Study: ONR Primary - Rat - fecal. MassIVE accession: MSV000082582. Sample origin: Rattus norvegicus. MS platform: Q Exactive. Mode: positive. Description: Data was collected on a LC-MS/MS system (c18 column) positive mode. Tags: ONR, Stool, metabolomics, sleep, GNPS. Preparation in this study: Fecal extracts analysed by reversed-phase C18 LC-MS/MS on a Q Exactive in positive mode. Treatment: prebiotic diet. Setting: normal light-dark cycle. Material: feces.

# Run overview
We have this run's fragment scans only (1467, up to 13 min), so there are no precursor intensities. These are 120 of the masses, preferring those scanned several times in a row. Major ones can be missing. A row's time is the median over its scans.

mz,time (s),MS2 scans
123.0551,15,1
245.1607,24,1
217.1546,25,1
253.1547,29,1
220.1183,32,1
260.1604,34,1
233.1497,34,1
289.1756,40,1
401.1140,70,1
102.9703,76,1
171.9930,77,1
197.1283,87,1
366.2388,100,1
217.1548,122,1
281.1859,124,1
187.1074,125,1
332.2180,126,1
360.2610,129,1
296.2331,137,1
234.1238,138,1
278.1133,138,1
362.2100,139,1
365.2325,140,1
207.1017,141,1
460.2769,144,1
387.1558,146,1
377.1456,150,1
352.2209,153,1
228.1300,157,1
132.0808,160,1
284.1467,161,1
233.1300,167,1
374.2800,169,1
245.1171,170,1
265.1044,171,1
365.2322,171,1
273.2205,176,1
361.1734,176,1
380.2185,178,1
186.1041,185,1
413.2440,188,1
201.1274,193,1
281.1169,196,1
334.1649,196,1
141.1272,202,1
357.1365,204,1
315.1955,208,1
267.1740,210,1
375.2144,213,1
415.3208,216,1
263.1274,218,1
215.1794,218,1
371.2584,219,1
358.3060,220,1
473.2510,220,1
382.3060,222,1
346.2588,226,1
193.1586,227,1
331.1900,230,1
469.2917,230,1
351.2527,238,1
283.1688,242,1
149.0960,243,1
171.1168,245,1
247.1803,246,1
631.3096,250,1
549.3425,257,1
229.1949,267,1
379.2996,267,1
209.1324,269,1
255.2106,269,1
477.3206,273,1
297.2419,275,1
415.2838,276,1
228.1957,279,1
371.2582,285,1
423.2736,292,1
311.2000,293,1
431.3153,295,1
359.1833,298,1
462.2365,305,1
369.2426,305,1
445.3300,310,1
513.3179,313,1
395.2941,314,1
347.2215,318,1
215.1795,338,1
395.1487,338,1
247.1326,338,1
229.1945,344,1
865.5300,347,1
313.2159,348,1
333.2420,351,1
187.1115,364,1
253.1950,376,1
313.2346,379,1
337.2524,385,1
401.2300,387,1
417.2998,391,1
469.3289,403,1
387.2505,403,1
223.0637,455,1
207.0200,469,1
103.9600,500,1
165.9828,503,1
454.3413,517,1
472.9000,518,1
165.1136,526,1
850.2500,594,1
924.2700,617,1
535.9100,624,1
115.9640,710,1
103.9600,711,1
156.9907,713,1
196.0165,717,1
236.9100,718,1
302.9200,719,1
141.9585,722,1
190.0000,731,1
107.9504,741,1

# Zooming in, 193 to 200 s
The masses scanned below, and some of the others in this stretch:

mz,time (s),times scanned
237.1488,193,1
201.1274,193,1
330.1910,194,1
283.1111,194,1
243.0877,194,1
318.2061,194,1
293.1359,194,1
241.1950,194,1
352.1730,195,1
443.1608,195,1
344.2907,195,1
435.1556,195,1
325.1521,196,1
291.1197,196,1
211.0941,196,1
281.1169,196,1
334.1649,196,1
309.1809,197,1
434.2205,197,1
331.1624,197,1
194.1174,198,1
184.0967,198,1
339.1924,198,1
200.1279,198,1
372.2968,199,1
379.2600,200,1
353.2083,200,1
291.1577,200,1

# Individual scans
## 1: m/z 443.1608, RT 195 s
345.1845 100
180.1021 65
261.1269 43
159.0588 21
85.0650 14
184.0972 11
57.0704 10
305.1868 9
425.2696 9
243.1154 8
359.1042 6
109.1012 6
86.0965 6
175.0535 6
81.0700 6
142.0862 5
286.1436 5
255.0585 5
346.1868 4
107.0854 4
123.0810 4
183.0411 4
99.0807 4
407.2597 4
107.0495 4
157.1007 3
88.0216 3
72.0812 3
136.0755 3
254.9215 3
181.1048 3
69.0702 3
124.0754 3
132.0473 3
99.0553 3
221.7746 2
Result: C16H32N2O8PS+; most likely C16H31N2O8PS as [M+H]+. No structure assigned.
Peak assignments:
- 359.1042 = C11H24N2O7PS+ (C5H8O lost)
- 345.1845 = C16H29N2O4S+ (H3PO4 lost)
- 305.1868 = C15H30O4P+ (CH2N2O4S lost)
- 261.1269 = C11H21N2O3S+ (C5H11O5P lost)
- 184.0972 = C9H14NO3+
- 180.1021 = C10H14NO2+
- 159.0588 = C6H11N2OS+
- 142.0862 = C7H12NO2+
- 123.0810 = C8H11O+
- 109.1012 = C8H13+
- 107.0854 = C8H11+
- 99.0807 = C6H11O+
- 86.0965 = C5H12N+
- 85.0650 = C5H9O+
- 81.0700 = C6H9+
- 57.0704 = C4H9+

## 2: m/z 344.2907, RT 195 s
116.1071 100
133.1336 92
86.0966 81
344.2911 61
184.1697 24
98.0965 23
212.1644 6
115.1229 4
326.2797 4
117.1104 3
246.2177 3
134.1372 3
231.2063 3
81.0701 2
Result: C18H38N3O3+; most likely C18H37N3O3 as [M+H]+. No structure assigned.
Peak assignments:
- 344.2911 = C18H38N3O3+ precursor
- 212.1644 = C12H22NO2+ (C6H16N2O lost)
- 184.1697 = C11H22NO+ (C7H16N2O2 lost)
- 133.1336 = C6H17N2O+
- 116.1071 = C6H14NO+
- 115.1229 = C6H15N2+
- 98.0965 = C6H12N+
- 86.0966 = C5H12N+

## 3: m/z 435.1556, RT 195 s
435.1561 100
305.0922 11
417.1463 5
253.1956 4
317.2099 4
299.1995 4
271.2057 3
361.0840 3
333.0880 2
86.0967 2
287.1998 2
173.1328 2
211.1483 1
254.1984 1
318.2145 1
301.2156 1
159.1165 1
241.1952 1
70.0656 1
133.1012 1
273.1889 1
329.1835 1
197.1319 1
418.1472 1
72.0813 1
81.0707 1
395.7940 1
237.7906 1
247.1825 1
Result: C19H28N2NaO6S+; most likely C19H28N2O6S as [M+Na]+. No structure assigned. This scan alone may not settle the call.
Chance of each structure for C19H28N2O6S [M+Na]+:
- CC(C)(CO)C(O)C(=O)NCCC(=O)NCCSC(=O)C(O)c1ccccc1 (in silico), p=0.13
- CC(C)(CO)C(O)C(=O)NCCC(=O)NCCSC(=O)Cc1ccc(O)cc1 (in silico), p=0.04
- other, p=0.83
Peak assignments:
- 435.1561 = C19H28N2NaO6S+ precursor
- 417.1463 = C19H26N2NaO5S+ (H2O lost)
- 361.0840 = C15H18N2NaO5S+ (C4H10O lost)
- 333.0880 = C14H18N2NaO4S+ (C5H10O2 lost)
- 329.1835 = C17H26N2NaO3+ (C2H2O3S lost)
- 305.0922 = C13H18N2NaO3S+ (C6H10O3 lost)
- 299.1995 = C18H28NaO2+ (CN2O4S lost)
- 241.1952 = C18H25+ (CH3N2NaO6S lost)
- 211.1483 = C16H19+
- 197.1319 = C15H17+
- 173.1328 = C13H17+
- 159.1165 = C12H15+
- 133.1012 = C10H13+
- 86.0967 = C5H12N+
- 81.0707 = C6H9+
- 72.0813 = C4H10N+
- 70.0656 = C4H8N+

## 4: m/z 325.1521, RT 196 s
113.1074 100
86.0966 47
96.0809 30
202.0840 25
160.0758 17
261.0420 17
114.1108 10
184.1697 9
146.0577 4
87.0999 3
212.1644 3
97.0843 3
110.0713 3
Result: Tentative composition C17H22N2NaO3+. This scan alone may not settle the call.
Peak assignments:
- 202.0840 = C10H13NNaO2+ (C7H9NO lost)
- 160.0758 = C10H10NO+ (C7H12NNaO2 lost)
- 113.1074 = C6H13N2+
- 96.0809 = C6H10N+
- 86.0966 = C5H12N+

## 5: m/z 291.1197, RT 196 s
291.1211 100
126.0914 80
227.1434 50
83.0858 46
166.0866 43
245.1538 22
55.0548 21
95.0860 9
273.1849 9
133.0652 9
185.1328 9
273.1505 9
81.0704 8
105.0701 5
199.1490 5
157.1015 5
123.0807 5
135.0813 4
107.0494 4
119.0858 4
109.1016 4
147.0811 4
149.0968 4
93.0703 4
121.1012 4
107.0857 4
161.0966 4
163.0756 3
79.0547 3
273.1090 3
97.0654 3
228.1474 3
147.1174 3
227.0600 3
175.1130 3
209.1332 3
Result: The ion is C14H20NaO5+. This scan alone may not settle the call.

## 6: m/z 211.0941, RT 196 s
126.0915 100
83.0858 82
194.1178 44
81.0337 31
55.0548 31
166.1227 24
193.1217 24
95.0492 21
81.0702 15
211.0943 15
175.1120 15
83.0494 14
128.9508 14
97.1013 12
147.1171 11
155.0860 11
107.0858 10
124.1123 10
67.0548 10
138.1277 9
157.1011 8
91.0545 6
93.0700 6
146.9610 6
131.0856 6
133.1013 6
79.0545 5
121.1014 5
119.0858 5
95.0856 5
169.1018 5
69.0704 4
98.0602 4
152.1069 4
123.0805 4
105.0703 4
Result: Tentative composition C9H16NaO4+.

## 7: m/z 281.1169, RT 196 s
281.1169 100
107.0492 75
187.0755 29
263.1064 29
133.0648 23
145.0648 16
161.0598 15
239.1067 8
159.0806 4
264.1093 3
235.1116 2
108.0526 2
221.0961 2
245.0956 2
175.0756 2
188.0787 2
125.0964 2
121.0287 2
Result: The ion is C18H17O3+.
Peak assignments:
- 281.1169 = C18H17O3+ precursor
- 263.1064 = C18H15O2+ (H2O lost)
- 239.1067 = C16H15O2+ (C2H2O lost)
- 187.0755 = C12H11O2+ (C6H6O lost)
- 161.0598 = C10H9O2+ (C8H8O lost)
- 159.0806 = C11H11O+ (C7H6O2 lost)
- 145.0648 = C10H9O+ (C8H8O2 lost)
- 133.0648 = C9H9O+ (C9H8O2 lost)
- 107.0492 = C7H7O+ (C11H10O2 lost)

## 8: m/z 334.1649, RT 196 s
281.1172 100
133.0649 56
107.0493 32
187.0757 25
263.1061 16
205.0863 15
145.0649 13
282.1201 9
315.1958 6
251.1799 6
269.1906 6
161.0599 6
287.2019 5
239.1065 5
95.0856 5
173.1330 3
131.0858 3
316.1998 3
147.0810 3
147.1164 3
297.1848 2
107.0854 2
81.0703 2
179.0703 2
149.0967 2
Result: C18H24NO5+; most likely C18H20O5 as [M+NH4]+. No structure assigned.
Peak assignments:
- 281.1172 = C18H17O3+ (2 H2O + NH3 lost)
- 263.1061 = C18H15O2+
- 239.1065 = C16H15O2+
- 205.0863 = C12H13O3+ (C6H11NO2 lost)
- 187.0757 = C12H11O2+ (C6H13NO3 lost)
- 161.0599 = C10H9O2+ (C8H15NO3 lost)
- 145.0649 = C10H9O+ (C8H15NO4 lost)
- 133.0649 = C9H9O+
- 107.0493 = C7H7O+
- 95.0856 = C7H11+

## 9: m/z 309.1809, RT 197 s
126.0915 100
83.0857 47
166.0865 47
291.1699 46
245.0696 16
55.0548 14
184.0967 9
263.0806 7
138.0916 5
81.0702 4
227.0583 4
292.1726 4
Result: Tentative composition C19H26NaO2+. This ion alone may not settle the call. Some main peaks are unassigned, so the spectrum may be mixed.

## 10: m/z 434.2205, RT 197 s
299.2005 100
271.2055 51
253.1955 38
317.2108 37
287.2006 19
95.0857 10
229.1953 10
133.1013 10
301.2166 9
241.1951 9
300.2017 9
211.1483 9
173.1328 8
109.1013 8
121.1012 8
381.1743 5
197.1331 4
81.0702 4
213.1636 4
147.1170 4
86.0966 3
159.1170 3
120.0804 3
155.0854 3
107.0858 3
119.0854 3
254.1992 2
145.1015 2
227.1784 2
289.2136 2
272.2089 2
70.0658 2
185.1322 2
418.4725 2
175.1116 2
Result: Fragments with one fitting formula: 173.1328 C13H17+, 133.1013 C10H13+, 121.1012 C9H13+, 109.1013 C8H13+, 95.0857 C7H11+. Formula candidates: C22H33N3O4P+ 0.22.

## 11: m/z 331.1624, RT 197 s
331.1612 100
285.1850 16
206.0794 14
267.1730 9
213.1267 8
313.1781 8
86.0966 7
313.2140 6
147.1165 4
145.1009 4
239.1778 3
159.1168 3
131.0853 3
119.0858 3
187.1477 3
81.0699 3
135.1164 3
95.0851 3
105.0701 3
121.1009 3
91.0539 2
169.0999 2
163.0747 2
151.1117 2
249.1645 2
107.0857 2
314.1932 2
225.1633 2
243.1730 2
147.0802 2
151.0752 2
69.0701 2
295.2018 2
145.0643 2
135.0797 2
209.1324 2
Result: Fragments with one fitting formula: 159.1168 C12H15+, 151.1117 C10H15O+, 147.1165 C11H15+, 145.1009 C11H13+, 135.1164 C10H15+, 131.0853 C10H11+, 121.1009 C9H13+, 119.0858 C9H11+, 107.0857 C8H11+, 105.0701 C8H9+, 95.0851 C7H11+, 91.0539 C7H7+, 86.0966 C5H12N+, 81.0699 C6H9+, 69.0701 C5H9+.

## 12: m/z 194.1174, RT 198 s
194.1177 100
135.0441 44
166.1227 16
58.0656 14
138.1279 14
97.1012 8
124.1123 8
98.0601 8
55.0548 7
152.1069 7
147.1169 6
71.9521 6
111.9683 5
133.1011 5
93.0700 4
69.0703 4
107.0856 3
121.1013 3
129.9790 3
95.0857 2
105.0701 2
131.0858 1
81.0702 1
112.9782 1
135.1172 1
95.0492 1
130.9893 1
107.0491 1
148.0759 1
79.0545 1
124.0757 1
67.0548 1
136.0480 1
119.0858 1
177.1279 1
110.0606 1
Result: The ion is C11H16NO2+.
Peak assignments:
- 194.1177 = C11H16NO2+ precursor
- 166.1227 = C10H16NO+ (CO lost)
- 152.1069 = C9H14NO+ (C2H2O lost)
- 138.1279 = C9H16N+ (C2O2 lost)
- 135.0441 = C8H7O2+ (C3H9N lost)
- 133.1011 = C10H13+ (CH3NO2 lost)
- 124.1123 = C8H14N+ (C3H2O2 lost)
- 121.1013 = C9H13+ (C2H3NO2 lost)
- 107.0856 = C8H11+ (C3H5NO2 lost)
- 98.0601 = C5H8NO+ (C6H8O lost)
- 97.1012 = C7H13+ (C4H3NO2 lost)
- 93.0700 = C7H9+ (C4H7NO2 lost)
- 69.0703 = C5H9+ (C6H7NO2 lost)
- 58.0656 = C3H8N+ (C8H8O2 lost)
- 55.0548 = C4H7+ (C7H9NO2 lost)

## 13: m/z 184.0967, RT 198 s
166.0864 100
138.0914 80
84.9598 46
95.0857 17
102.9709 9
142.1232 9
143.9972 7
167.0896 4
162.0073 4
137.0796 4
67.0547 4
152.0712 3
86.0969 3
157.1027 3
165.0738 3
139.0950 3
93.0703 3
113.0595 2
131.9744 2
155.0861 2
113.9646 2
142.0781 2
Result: C9H14NO3+; most likely C9H13NO3 as [M+H]+. No structure assigned.
Peak assignments:
- 166.0864 = C9H12NO2+ (H2O lost)
- 138.0914 = C8H12NO+ (CH2O2 lost)
- 95.0857 = C7H11+ (C2H3NO3 lost)

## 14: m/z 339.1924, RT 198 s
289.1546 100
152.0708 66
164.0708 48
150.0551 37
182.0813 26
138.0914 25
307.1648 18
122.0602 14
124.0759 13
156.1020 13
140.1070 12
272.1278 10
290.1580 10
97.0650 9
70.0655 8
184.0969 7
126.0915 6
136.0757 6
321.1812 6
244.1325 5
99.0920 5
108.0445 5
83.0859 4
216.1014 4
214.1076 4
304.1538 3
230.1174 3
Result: The ion is C20H28NaO3+. This ion alone may not settle the call. Some main peaks are unassigned, so the spectrum may be mixed.

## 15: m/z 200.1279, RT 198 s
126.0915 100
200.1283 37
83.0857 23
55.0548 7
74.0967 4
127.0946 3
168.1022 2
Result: The ion is C10H18NO3+.
Peak assignments:
- 200.1283 = C10H18NO3+ precursor
- 126.0915 = C7H12NO+ (C3H6O2 lost)
- 83.0857 = C6H11+ (C4H7NO3 lost)
- 55.0548 = C4H7+ (C6H11NO3 lost)

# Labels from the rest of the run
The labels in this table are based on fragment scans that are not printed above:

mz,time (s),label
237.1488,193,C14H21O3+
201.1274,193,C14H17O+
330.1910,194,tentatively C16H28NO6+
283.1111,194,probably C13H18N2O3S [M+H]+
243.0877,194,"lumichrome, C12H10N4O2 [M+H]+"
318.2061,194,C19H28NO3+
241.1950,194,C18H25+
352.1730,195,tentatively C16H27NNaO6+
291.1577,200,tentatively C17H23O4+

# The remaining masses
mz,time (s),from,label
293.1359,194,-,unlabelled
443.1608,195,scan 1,probably C16H31N2O8PS [M+H]+
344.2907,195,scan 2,probably C18H37N3O3 [M+H]+
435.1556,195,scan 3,probably C19H28N2O6S [M+Na]+
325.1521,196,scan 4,tentatively C17H22N2NaO3+
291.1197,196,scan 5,probably C14H20NaO5+
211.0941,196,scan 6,tentatively C9H16NaO4+
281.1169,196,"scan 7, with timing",probably [M+H-2H2O]+ of the molecule that gives 334.1649 (C18H20O5)
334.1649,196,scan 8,probably C18H20O5 [M+NH4]+
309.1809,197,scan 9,tentatively C19H26NaO2+ (the spectrum may be mixed)
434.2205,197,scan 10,unlabelled
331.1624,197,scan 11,unlabelled
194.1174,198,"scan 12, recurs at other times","C11H16NO2+ (perhaps background, or a peak's tail)"
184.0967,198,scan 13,probably C9H13NO3 [M+H]+
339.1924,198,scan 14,probably C20H28NaO3+ (the spectrum may be mixed)
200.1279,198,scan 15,C10H18NO3+
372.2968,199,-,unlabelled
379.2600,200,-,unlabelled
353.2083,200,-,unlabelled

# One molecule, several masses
- At 196 s, 2 masses probably come from one molecule, C18H20O5: 334.1649 [M+NH4]+ and 281.1169 [M+H-2H2O]+.